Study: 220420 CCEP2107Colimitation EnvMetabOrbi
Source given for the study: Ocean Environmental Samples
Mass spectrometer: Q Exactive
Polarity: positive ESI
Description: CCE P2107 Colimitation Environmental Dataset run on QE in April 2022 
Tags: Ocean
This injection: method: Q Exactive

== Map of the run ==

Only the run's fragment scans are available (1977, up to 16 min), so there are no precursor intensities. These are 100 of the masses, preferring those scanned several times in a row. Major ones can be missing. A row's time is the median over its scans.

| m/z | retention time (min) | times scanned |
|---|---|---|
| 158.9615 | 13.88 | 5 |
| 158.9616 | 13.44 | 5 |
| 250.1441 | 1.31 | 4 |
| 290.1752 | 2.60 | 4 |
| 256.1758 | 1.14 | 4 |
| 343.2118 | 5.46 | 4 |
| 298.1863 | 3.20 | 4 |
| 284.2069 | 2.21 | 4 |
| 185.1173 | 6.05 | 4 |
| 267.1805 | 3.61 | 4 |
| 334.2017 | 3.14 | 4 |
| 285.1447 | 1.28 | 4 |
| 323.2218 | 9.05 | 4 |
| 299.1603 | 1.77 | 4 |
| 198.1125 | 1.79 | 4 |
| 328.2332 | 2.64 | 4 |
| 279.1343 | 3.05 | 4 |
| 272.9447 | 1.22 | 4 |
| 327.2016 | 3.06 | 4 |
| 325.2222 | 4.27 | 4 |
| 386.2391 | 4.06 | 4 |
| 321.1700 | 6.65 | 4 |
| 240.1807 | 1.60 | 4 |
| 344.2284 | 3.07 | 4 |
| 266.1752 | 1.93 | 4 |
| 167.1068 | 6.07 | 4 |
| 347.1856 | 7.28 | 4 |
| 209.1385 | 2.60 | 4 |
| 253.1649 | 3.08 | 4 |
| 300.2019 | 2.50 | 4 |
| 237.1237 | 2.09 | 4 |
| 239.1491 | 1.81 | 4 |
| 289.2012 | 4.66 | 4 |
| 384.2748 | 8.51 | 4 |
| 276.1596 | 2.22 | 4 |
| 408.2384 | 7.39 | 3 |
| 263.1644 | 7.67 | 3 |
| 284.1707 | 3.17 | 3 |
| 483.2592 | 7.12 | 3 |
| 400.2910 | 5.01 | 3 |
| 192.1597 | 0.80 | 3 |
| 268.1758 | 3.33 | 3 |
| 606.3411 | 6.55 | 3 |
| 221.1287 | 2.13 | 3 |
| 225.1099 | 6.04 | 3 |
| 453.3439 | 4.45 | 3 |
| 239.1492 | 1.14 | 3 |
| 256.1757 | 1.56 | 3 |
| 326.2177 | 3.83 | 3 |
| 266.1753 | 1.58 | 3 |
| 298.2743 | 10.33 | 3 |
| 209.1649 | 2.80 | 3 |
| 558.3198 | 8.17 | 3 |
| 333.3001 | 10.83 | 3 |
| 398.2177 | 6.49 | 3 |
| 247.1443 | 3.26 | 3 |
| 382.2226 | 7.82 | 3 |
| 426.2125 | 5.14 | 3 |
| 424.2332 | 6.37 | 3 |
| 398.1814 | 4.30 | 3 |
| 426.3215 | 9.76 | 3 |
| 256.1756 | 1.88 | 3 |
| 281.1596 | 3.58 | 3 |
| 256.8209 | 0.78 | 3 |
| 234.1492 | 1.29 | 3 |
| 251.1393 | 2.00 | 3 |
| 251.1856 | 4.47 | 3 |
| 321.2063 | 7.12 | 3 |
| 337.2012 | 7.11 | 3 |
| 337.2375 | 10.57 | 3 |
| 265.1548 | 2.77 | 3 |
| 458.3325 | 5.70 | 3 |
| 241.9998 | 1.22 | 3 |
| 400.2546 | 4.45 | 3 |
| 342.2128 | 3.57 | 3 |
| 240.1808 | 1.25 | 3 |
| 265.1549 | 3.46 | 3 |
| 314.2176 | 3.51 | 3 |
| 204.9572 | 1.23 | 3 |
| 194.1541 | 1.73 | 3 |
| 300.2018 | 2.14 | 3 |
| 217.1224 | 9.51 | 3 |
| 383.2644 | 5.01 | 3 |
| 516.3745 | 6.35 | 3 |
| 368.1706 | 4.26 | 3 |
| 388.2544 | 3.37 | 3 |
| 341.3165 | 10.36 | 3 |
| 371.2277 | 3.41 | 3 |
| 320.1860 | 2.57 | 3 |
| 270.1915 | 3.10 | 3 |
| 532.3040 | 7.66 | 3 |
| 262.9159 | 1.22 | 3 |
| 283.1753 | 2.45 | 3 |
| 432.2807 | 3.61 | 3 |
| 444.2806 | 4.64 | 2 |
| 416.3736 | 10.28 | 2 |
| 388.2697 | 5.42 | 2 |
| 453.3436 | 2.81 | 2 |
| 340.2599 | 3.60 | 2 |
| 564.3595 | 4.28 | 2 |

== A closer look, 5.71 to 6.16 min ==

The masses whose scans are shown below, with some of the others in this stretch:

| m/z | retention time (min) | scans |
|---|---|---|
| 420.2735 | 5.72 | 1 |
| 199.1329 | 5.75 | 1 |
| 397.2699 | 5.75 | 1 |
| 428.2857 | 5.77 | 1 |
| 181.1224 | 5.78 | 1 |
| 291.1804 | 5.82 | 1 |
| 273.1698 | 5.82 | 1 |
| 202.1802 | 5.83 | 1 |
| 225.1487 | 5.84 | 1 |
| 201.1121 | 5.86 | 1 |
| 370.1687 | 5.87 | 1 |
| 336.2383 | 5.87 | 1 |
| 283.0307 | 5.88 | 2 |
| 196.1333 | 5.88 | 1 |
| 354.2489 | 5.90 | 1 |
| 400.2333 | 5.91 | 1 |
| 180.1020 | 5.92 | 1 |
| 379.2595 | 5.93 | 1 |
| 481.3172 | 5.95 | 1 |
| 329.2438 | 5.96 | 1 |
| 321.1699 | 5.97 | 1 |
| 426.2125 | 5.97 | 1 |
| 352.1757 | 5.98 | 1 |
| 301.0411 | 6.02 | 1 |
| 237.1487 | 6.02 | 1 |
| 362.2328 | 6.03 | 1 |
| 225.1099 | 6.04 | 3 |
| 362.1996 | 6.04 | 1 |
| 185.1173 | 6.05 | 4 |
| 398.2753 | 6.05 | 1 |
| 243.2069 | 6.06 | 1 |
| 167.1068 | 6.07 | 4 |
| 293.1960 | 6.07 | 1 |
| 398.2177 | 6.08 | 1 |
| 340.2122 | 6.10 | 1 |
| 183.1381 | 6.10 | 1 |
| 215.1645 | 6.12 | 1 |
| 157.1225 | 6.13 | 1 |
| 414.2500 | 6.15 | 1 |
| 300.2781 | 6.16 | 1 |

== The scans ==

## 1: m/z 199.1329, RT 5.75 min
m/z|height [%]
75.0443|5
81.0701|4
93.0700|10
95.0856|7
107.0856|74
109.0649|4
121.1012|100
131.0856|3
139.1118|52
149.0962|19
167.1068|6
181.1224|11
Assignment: C11H19O3+; most likely C11H18O3 as [M+H]+. No structure assigned. (p = 0.85).
Assigned peaks: 75.0443 C3H7O2+; 81.0701 C6H9+; 93.0700 C7H9+; 95.0856 C7H11+; 107.0856 C8H11+ loss of C3H8O3; 121.1012 C9H13+ loss of C2H6O3; 139.1118 C9H15O+ loss of C2H4O2; 149.0962 C10H13O+; 167.1068 C10H15O2+ loss of CH4O; 181.1224 C11H17O2+ loss of H2O

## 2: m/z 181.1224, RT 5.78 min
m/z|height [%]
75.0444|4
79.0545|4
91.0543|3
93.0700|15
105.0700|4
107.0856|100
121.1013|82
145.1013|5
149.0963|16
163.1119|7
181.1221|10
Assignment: Appears at about the same time as scan 1, and the two masses fit one molecule, C11H18O3, as [M+H]+ there and [M+H-H2O]+ here. That would make the ion C11H17O2+.
Assigned peaks: 79.0545 C6H7+; 93.0700 C7H9+ loss of C4H8O2; 105.0700 C8H9+ loss of C3H8O2; 107.0856 C8H11+ loss of C3H6O2; 121.1013 C9H13+ loss of C2H4O2; 145.1013 C11H13+ loss of 2 H2O; 149.0963 C10H13O+ loss of CH4O; 163.1119 C11H15O+ loss of H2O; 181.1221 precursor

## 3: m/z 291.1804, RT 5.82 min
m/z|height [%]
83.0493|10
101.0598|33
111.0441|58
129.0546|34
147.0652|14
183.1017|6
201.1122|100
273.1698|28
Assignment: C14H27O6+; most likely C14H26O6 as [M+H]+. No structure assigned. (p = 1.00). Likely class: Fatty Acyls.
Ranked candidates for C14H26O6 [M+H]+: AA-BD2 linear, O=C(CCCCC(=O)OCCCCO)OCCCCO, p=0.12; bis(3-hydroxybutyl) hexanedioate, CC(O)CCOC(=O)CCCCC(=O)OCCC(C)O, p=0.06; bis(3-hydroxy-2-methylpropyl) hexanedioate, CC(CO)COC(=O)CCCCC(=O)OCC(C)CO, p=0.03; none of these, p=0.79
Assigned peaks: 83.0493 C5H7O+; 101.0598 C5H9O2+; 111.0441 C6H7O2+; 129.0546 C6H9O3+; 147.0652 C6H11O4+; 201.1122 C10H17O4+ loss of C4H10O2; 273.1698 C14H25O5+ loss of H2O

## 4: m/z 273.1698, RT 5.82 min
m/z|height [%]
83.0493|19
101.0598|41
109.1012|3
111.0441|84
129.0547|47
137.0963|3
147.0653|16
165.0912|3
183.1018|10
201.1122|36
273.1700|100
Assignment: Elutes with scan 3, and together they fit one molecule, C14H26O6, as [M+H]+ there and [M+H-H2O]+ here. So this ion is probably C14H25O5+.
Assigned peaks: 83.0493 C5H7O+; 101.0598 C5H9O2+; 111.0441 C6H7O2+; 129.0547 C6H9O3+; 137.0963 C9H13O+; 147.0653 C6H11O4+; 183.1018 C10H15O3+ loss of C4H10O2; 201.1122 C10H17O4+ loss of C4H8O; 273.1700 precursor

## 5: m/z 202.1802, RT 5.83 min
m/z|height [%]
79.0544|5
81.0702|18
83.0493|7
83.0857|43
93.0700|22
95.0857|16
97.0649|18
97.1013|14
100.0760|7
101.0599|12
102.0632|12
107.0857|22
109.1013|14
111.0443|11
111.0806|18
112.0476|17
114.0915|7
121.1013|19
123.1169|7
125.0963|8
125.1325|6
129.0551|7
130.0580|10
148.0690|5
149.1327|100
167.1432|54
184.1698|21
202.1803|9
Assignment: Composition C11H24NO2+; not identified further. (p = 1.00).
Assigned peaks: 79.0544 C6H7+; 81.0702 C6H9+; 83.0493 C5H7O+; 83.0857 C6H11+; 93.0700 C7H9+; 95.0857 C7H11+; 97.0649 C6H9O+; 97.1013 C7H13+; 100.0760 C5H10NO+; 101.0599 C5H9O2+; 107.0857 C8H11+; 109.1013 C8H13+; 111.0806 C7H11O+; 114.0915 C6H12NO+ loss of C5H12O; 121.1013 C9H13+; 123.1169 C9H15+; 125.0963 C8H13O+; 125.1325 C9H17+ loss of C2H7NO2; 149.1327 C11H17+ loss of 2 H2O + NH3; 167.1432 C11H19O+ loss of H2O + NH3; 184.1698 C11H22NO+ loss of H2O; 202.1803 precursor

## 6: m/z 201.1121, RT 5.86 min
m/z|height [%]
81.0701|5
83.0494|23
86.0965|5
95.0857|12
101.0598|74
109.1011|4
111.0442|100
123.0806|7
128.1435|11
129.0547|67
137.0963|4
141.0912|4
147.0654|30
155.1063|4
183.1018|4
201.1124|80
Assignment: Composition C10H17O4+; not identified further. (p = 1.00).
Assigned peaks: 81.0701 C6H9+; 83.0494 C5H7O+; 95.0857 C7H11+; 101.0598 C5H9O2+; 111.0442 C6H7O2+ loss of C4H10O2; 123.0806 C8H11O+ loss of C2H6O3; 129.0547 C6H9O3+ loss of C4H8O; 141.0912 C8H13O2+ loss of C2H4O2; 147.0654 C6H11O4+ loss of C4H6; 155.1063 C9H15O2+ loss of CH2O2; 201.1124 precursor

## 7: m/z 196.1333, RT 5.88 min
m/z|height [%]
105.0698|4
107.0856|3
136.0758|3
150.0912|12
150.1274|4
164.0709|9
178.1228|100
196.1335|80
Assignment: Composition C11H18NO2+; not identified further. (p = 1.00).
Assigned peaks: 150.0912 C9H12NO+ loss of C2H6O; 150.1274 C10H16N+ loss of CH2O2; 178.1228 C11H16NO+ loss of H2O; 196.1335 precursor

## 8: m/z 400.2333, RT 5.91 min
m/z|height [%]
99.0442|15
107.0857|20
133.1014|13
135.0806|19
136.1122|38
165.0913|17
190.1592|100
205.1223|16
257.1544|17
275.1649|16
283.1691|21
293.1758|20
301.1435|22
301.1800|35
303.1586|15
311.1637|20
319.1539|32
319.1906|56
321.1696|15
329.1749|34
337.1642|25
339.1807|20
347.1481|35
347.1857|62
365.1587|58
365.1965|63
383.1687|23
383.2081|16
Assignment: Composition C20H34NO7+; not identified further. (p = 0.94).
Assigned peaks: 99.0442 C5H7O2+; 107.0857 C8H11+; 133.1014 C10H13+; 135.0806 C9H11O+; 165.0913 C10H13O2+; 190.1592 C13H20N+; 205.1223 C13H17O2+; 257.1544 C17H21O2+; 275.1649 C17H23O3+; 283.1691 C19H23O2+; 293.1758 C17H25O4+; 301.1435 C18H21O4+; 301.1800 C19H25O3+; 303.1586 C18H23O4+; 311.1637 C20H23O3+; 319.1539 C18H23O5+; 319.1906 C19H27O4+; 321.1696 C18H25O5+; 329.1749 C20H25O4+; 337.1642 C18H25O6+; 339.1807 C18H27O6+ loss of C2H7NO; 347.1857 C20H27O5+ loss of 2 H2O + NH3; 365.1965 C20H29O6+ loss of H2O + NH3

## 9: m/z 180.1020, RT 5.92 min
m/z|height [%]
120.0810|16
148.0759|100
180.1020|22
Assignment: C10H14NO2+; most likely C10H13NO2 as [M+H]+. No structure assigned. (p = 0.99).
Ranked candidates for C10H13NO2 [M+H]+: Methyl 2-(dimethylamino)benzoate, COC(=O)c1ccccc1N(C)C, p=0.20; none of these, p=0.80
Assigned peaks: 120.0810 C8H10N+ loss of C2H4O2; 148.0759 C9H10NO+ loss of CH4O; 180.1020 precursor

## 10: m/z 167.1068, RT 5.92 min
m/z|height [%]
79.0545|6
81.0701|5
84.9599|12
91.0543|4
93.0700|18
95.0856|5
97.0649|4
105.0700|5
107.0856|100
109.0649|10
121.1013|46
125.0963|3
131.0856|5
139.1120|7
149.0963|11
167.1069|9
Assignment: Composition C10H15O2+; not identified further. (p = 1.00).
Assigned peaks: 79.0545 C6H7+ loss of C4H8O2; 81.0701 C6H9+ loss of C4H6O2; 91.0543 C7H7+ loss of C3H8O2; 93.0700 C7H9+ loss of C3H6O2; 95.0856 C7H11+ loss of C3H4O2; 105.0700 C8H9+ loss of C2H6O2; 107.0856 C8H11+ loss of C2H4O2; 109.0649 C7H9O+ loss of C3H6O; 121.1013 C9H13+ loss of CH2O2; 131.0856 C10H11+ loss of 2 H2O; 139.1120 C9H15O+ loss of CO; 149.0963 C10H13O+ loss of H2O; 167.1069 precursor

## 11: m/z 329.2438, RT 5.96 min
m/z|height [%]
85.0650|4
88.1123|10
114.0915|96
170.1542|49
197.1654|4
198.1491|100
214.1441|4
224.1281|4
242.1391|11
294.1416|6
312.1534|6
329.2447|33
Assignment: C17H33N2O4+; most likely C17H32N2O4 as [M+H]+. No structure assigned. (p = 0.99). Likely class: Fatty Acyls.
Ranked candidates for C17H32N2O4 [M+H]+: CCCCCNC(=O)CCCCC(=O)NCCCCCC(=O)O (in silico), p=0.21; none of these, p=0.79
Assigned peaks: 88.1123 C5H14N+; 114.0915 C6H12NO+; 170.1542 C10H20NO+; 197.1654 C11H21N2O+; 198.1491 C11H20NO2+; 214.1441 C11H20NO3+; 242.1391 C12H20NO4+ loss of C5H13N; 329.2447 precursor

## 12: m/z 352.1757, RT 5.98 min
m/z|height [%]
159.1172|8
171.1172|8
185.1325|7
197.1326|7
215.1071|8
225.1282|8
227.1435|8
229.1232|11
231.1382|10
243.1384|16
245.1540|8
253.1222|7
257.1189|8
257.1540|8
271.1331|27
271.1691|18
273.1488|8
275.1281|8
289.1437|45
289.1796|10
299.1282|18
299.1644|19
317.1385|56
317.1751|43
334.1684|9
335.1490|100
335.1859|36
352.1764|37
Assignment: Composition C18H26NO6+; not identified further. (p = 1.00).
Assigned peaks: 159.1172 C12H15+; 171.1172 C13H15+; 185.1325 C14H17+; 197.1326 C15H17+; 215.1071 C14H15O2+; 225.1282 C16H17O+; 227.1435 C16H19O+; 229.1232 C15H17O2+; 231.1382 C15H19O2+; 243.1384 C16H19O2+; 245.1540 C16H21O2+; 253.1222 C17H17O2+; 257.1540 C17H21O2+ loss of CH5NO4; 271.1331 C17H19O3+; 273.1488 C17H21O3+ loss of CH5NO3; 275.1281 C16H19O4+ loss of C2H7NO2; 289.1437 C17H21O4+ loss of CH5NO2; 299.1282 C18H19O4+ loss of 2 H2O + NH3; 317.1385 C18H21O5+ loss of H2O + NH3; 335.1490 C18H23O6+ loss of NH3; 352.1764 precursor

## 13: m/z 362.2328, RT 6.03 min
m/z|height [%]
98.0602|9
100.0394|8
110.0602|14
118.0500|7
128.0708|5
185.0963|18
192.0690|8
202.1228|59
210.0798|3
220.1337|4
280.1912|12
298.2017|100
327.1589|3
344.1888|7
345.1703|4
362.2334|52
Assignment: Ion formula probably C21H32NO4+. (p = 0.75).
Assigned peaks: 98.0602 C5H8NO+; 100.0394 C4H6NO2+; 110.0602 C6H8NO+; 118.0500 C4H8NO3+; 128.0708 C6H10NO2+; 185.0963 C13H13O+; 202.1228 C13H16NO+; 220.1337 C13H18NO2+; 280.1912 C16H26NO3+ loss of C5H6O; 298.2017 C16H28NO4+ loss of C5H4; 362.2334 precursor

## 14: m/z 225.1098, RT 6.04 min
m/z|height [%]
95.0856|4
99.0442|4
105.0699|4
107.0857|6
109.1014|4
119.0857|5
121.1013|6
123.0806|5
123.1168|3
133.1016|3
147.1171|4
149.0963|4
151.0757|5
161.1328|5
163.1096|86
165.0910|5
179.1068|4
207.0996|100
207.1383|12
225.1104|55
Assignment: C10H18NaO4+; most likely C10H18O4 as [M+Na]+. No structure assigned. (p = 0.99).
Assigned peaks: 99.0442 C5H7O2+; 105.0699 C8H9+; 107.0857 C8H11+; 119.0857 C9H11+; 121.1013 C9H13+; 123.0806 C8H11O+; 149.0963 C10H13O+; 151.0757 C9H11O2+; 163.1096 C9H16NaO+ loss of CH2O3; 165.0910 C10H13O2+; 207.0996 C10H16NaO3+ loss of H2O; 225.1104 precursor

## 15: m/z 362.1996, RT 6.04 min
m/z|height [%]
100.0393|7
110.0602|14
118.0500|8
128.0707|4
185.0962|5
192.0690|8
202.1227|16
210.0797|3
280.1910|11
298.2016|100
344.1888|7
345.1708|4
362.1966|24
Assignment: Formula C17H31NO5S ([M+H]+), rings plus double bonds: 3. No structure assigned.
Assigned peaks: 100.0393 C4H6NO2+; 110.0602 C6H8NO+; 118.0500 C4H8NO3+; 128.0707 C6H10NO2+; 185.0962 C13H13O+; 192.0690 C7H14NO3S+; 280.1910 C16H26NO3+; 298.2016 C16H28NO4+ loss of CH4OS; 344.1888 C17H30NO4S+ loss of H2O; 362.1966 precursor

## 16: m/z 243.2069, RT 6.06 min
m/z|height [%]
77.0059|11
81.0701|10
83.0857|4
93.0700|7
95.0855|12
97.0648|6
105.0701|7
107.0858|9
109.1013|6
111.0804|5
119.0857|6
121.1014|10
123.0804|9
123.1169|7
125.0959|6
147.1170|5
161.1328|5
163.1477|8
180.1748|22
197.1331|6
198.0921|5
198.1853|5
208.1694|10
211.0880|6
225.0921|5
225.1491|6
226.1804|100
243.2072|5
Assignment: Composition C13H27N2O2+; not identified further. (p = 0.99).
Assigned peaks: 81.0701 C6H9+; 83.0857 C6H11+; 93.0700 C7H9+; 95.0855 C7H11+; 97.0648 C6H9O+; 105.0701 C8H9+; 107.0858 C8H11+; 109.1013 C8H13+; 111.0804 C7H11O+; 119.0857 C9H11+; 121.1014 C9H13+; 123.0804 C8H11O+; 123.1169 C9H15+; 125.0959 C8H13O+; 147.1170 C11H15+; 161.1328 C12H17+; 163.1477 C12H19+; 180.1748 C12H22N+ loss of CH5NO2; 198.1853 C12H24NO+ loss of CH3NO; 208.1694 C13H22NO+ loss of H2O + NH3; 226.1804 C13H24NO2+ loss of NH3; 243.2072 precursor

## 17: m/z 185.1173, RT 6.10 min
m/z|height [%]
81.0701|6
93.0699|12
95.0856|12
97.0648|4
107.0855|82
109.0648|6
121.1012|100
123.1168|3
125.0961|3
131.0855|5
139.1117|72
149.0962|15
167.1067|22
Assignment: Appears at about the same time as scan 14, and the two masses fit one molecule, C10H18O4, as [M+Na]+ there and [M+H-H2O]+ here. The ion is then C10H17O3+.
Assigned peaks: 81.0701 C6H9+; 93.0699 C7H9+ loss of C3H8O3; 95.0856 C7H11+ loss of C3H6O3; 97.0648 C6H9O+ loss of C4H8O2; 107.0855 C8H11+ loss of C2H6O3; 109.0648 C7H9O+ loss of C3H8O2; 121.1012 C9H13+ loss of CH2O2 + H2O; 131.0855 C10H11+ loss of 3 H2O; 139.1117 C9H15O+ loss of CH2O2; 149.0962 C10H13O+ loss of 2 H2O; 167.1067 C10H15O2+ loss of H2O

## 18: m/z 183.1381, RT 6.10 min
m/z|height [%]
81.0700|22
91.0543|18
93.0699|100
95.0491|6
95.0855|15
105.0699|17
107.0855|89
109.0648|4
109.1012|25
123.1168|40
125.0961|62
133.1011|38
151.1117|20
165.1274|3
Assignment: Composition C11H19O2+; not identified further. (p = 1.00).
Assigned peaks: 81.0700 C6H9+; 91.0543 C7H7+; 93.0699 C7H9+ loss of C4H10O2; 95.0491 C6H7O+ loss of C5H12O; 95.0855 C7H11+ loss of C4H8O2; 105.0699 C8H9+; 107.0855 C8H11+ loss of C3H8O2; 109.0648 C7H9O+ loss of C4H10O; 109.1012 C8H13+ loss of C3H6O2; 123.1168 C9H15+ loss of C2H4O2; 125.0961 C8H13O+ loss of C3H6O; 133.1011 C10H13+; 151.1117 C10H15O+ loss of CH4O

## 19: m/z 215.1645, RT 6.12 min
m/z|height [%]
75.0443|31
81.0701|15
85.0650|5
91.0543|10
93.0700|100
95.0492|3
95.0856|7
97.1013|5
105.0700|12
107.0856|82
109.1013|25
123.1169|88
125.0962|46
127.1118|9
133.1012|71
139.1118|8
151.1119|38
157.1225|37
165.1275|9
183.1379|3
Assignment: Composition C12H23O3+; not identified further. (p = 0.97).
Assigned peaks: 75.0443 C3H7O2+; 81.0701 C6H9+; 85.0650 C5H9O+; 91.0543 C7H7+; 93.0700 C7H9+; 95.0856 C7H11+; 97.1013 C7H13+; 105.0700 C8H9+; 107.0856 C8H11+; 109.1013 C8H13+; 123.1169 C9H15+ loss of C3H8O3; 125.0962 C8H13O+ loss of C4H10O2; 127.1118 C8H15O+ loss of C4H8O2; 133.1012 C10H13+; 139.1118 C9H15O+ loss of C3H8O2; 151.1119 C10H15O+; 157.1225 C9H17O2+ loss of C3H6O; 165.1275 C11H17O+

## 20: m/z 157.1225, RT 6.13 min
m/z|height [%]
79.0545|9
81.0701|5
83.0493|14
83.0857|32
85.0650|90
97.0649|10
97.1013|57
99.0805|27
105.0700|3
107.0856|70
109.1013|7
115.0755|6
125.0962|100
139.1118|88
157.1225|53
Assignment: Composition C9H17O2+; not identified further. (p = 0.99).
Assigned peaks: 79.0545 C6H7+; 81.0701 C6H9+ loss of C3H8O2; 83.0493 C5H7O+ loss of C4H10O; 83.0857 C6H11+ loss of C3H6O2; 85.0650 C5H9O+ loss of C4H8O; 97.0649 C6H9O+ loss of C3H8O; 97.1013 C7H13+ loss of C2H4O2; 99.0805 C6H11O+ loss of C3H6O; 107.0856 C8H11+; 109.1013 C8H13+ loss of CH4O2; 115.0755 C6H11O2+ loss of C3H6; 125.0962 C8H13O+ loss of CH4O; 139.1118 C9H15O+ loss of H2O; 157.1225 precursor

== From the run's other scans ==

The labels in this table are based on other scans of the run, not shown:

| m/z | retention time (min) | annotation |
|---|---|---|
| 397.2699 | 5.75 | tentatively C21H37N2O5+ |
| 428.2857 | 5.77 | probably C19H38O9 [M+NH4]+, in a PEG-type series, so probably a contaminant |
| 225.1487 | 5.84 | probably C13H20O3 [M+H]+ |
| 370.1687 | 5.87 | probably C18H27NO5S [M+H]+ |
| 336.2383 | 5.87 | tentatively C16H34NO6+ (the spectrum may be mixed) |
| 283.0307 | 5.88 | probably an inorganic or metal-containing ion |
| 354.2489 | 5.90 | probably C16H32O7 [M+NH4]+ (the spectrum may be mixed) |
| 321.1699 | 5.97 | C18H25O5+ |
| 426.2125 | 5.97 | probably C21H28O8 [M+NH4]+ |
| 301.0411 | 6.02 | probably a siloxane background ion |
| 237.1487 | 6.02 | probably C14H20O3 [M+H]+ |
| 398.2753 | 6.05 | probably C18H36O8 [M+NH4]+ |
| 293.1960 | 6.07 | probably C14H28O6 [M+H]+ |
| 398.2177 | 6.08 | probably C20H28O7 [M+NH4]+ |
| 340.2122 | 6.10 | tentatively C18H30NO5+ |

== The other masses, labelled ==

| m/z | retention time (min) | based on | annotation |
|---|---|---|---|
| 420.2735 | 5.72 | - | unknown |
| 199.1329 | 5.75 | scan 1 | probably C11H18O3 [M+H]+ |
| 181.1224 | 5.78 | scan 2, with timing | probably [M+H-H2O]+ of the molecule that gives 199.1329 (C11H18O3) |
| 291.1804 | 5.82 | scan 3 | probably C14H26O6 [M+H]+ |
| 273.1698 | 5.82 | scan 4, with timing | probably [M+H-H2O]+ of the molecule that gives 291.1804 (C14H26O6) |
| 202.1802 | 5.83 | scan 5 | C11H24NO2+ |
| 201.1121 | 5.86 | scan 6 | C10H17O4+ |
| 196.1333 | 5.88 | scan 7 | C11H18NO2+ |
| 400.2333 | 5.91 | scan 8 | C20H34NO7+ |
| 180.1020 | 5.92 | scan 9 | probably C10H13NO2 [M+H]+ |
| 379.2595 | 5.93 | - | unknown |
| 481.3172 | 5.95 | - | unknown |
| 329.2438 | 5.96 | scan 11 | probably C17H32N2O4 [M+H]+ |
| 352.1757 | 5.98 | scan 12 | C18H26NO6+ |
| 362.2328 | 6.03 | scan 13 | tentatively C21H32NO4+ |
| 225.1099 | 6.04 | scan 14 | probably C10H18O4 [M+Na]+ |
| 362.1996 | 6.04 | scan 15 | probably C17H31NO5S [M+H]+ |
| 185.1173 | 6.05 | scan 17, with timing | probably [M+H-H2O]+ of the molecule that gives 225.1099 (C10H18O4) |
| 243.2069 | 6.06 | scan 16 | C13H27N2O2+ |
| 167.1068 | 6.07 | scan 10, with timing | probably [M+H-2H2O]+ of the molecule that gives 225.1099 (C10H18O4) |
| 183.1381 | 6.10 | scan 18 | C11H19O2+ |
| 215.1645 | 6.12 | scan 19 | C12H23O3+ |
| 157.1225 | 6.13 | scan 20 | C9H17O2+ |
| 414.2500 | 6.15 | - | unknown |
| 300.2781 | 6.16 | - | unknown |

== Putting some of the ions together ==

- At 5.75 min, 2 masses probably come from one molecule, C11H18O3: 199.1329 [M+H]+ and 181.1224 [M+H-H2O]+.
- At 5.82 min, 2 masses probably come from one molecule, C14H26O6: 291.1804 [M+H]+ and 273.1698 [M+H-H2O]+.
- At 6.04 min, 3 masses probably come from one molecule, C10H18O4: 225.1099 [M+Na]+, 185.1173 [M+H-H2O]+ and 167.1068 [M+H-2H2O]+.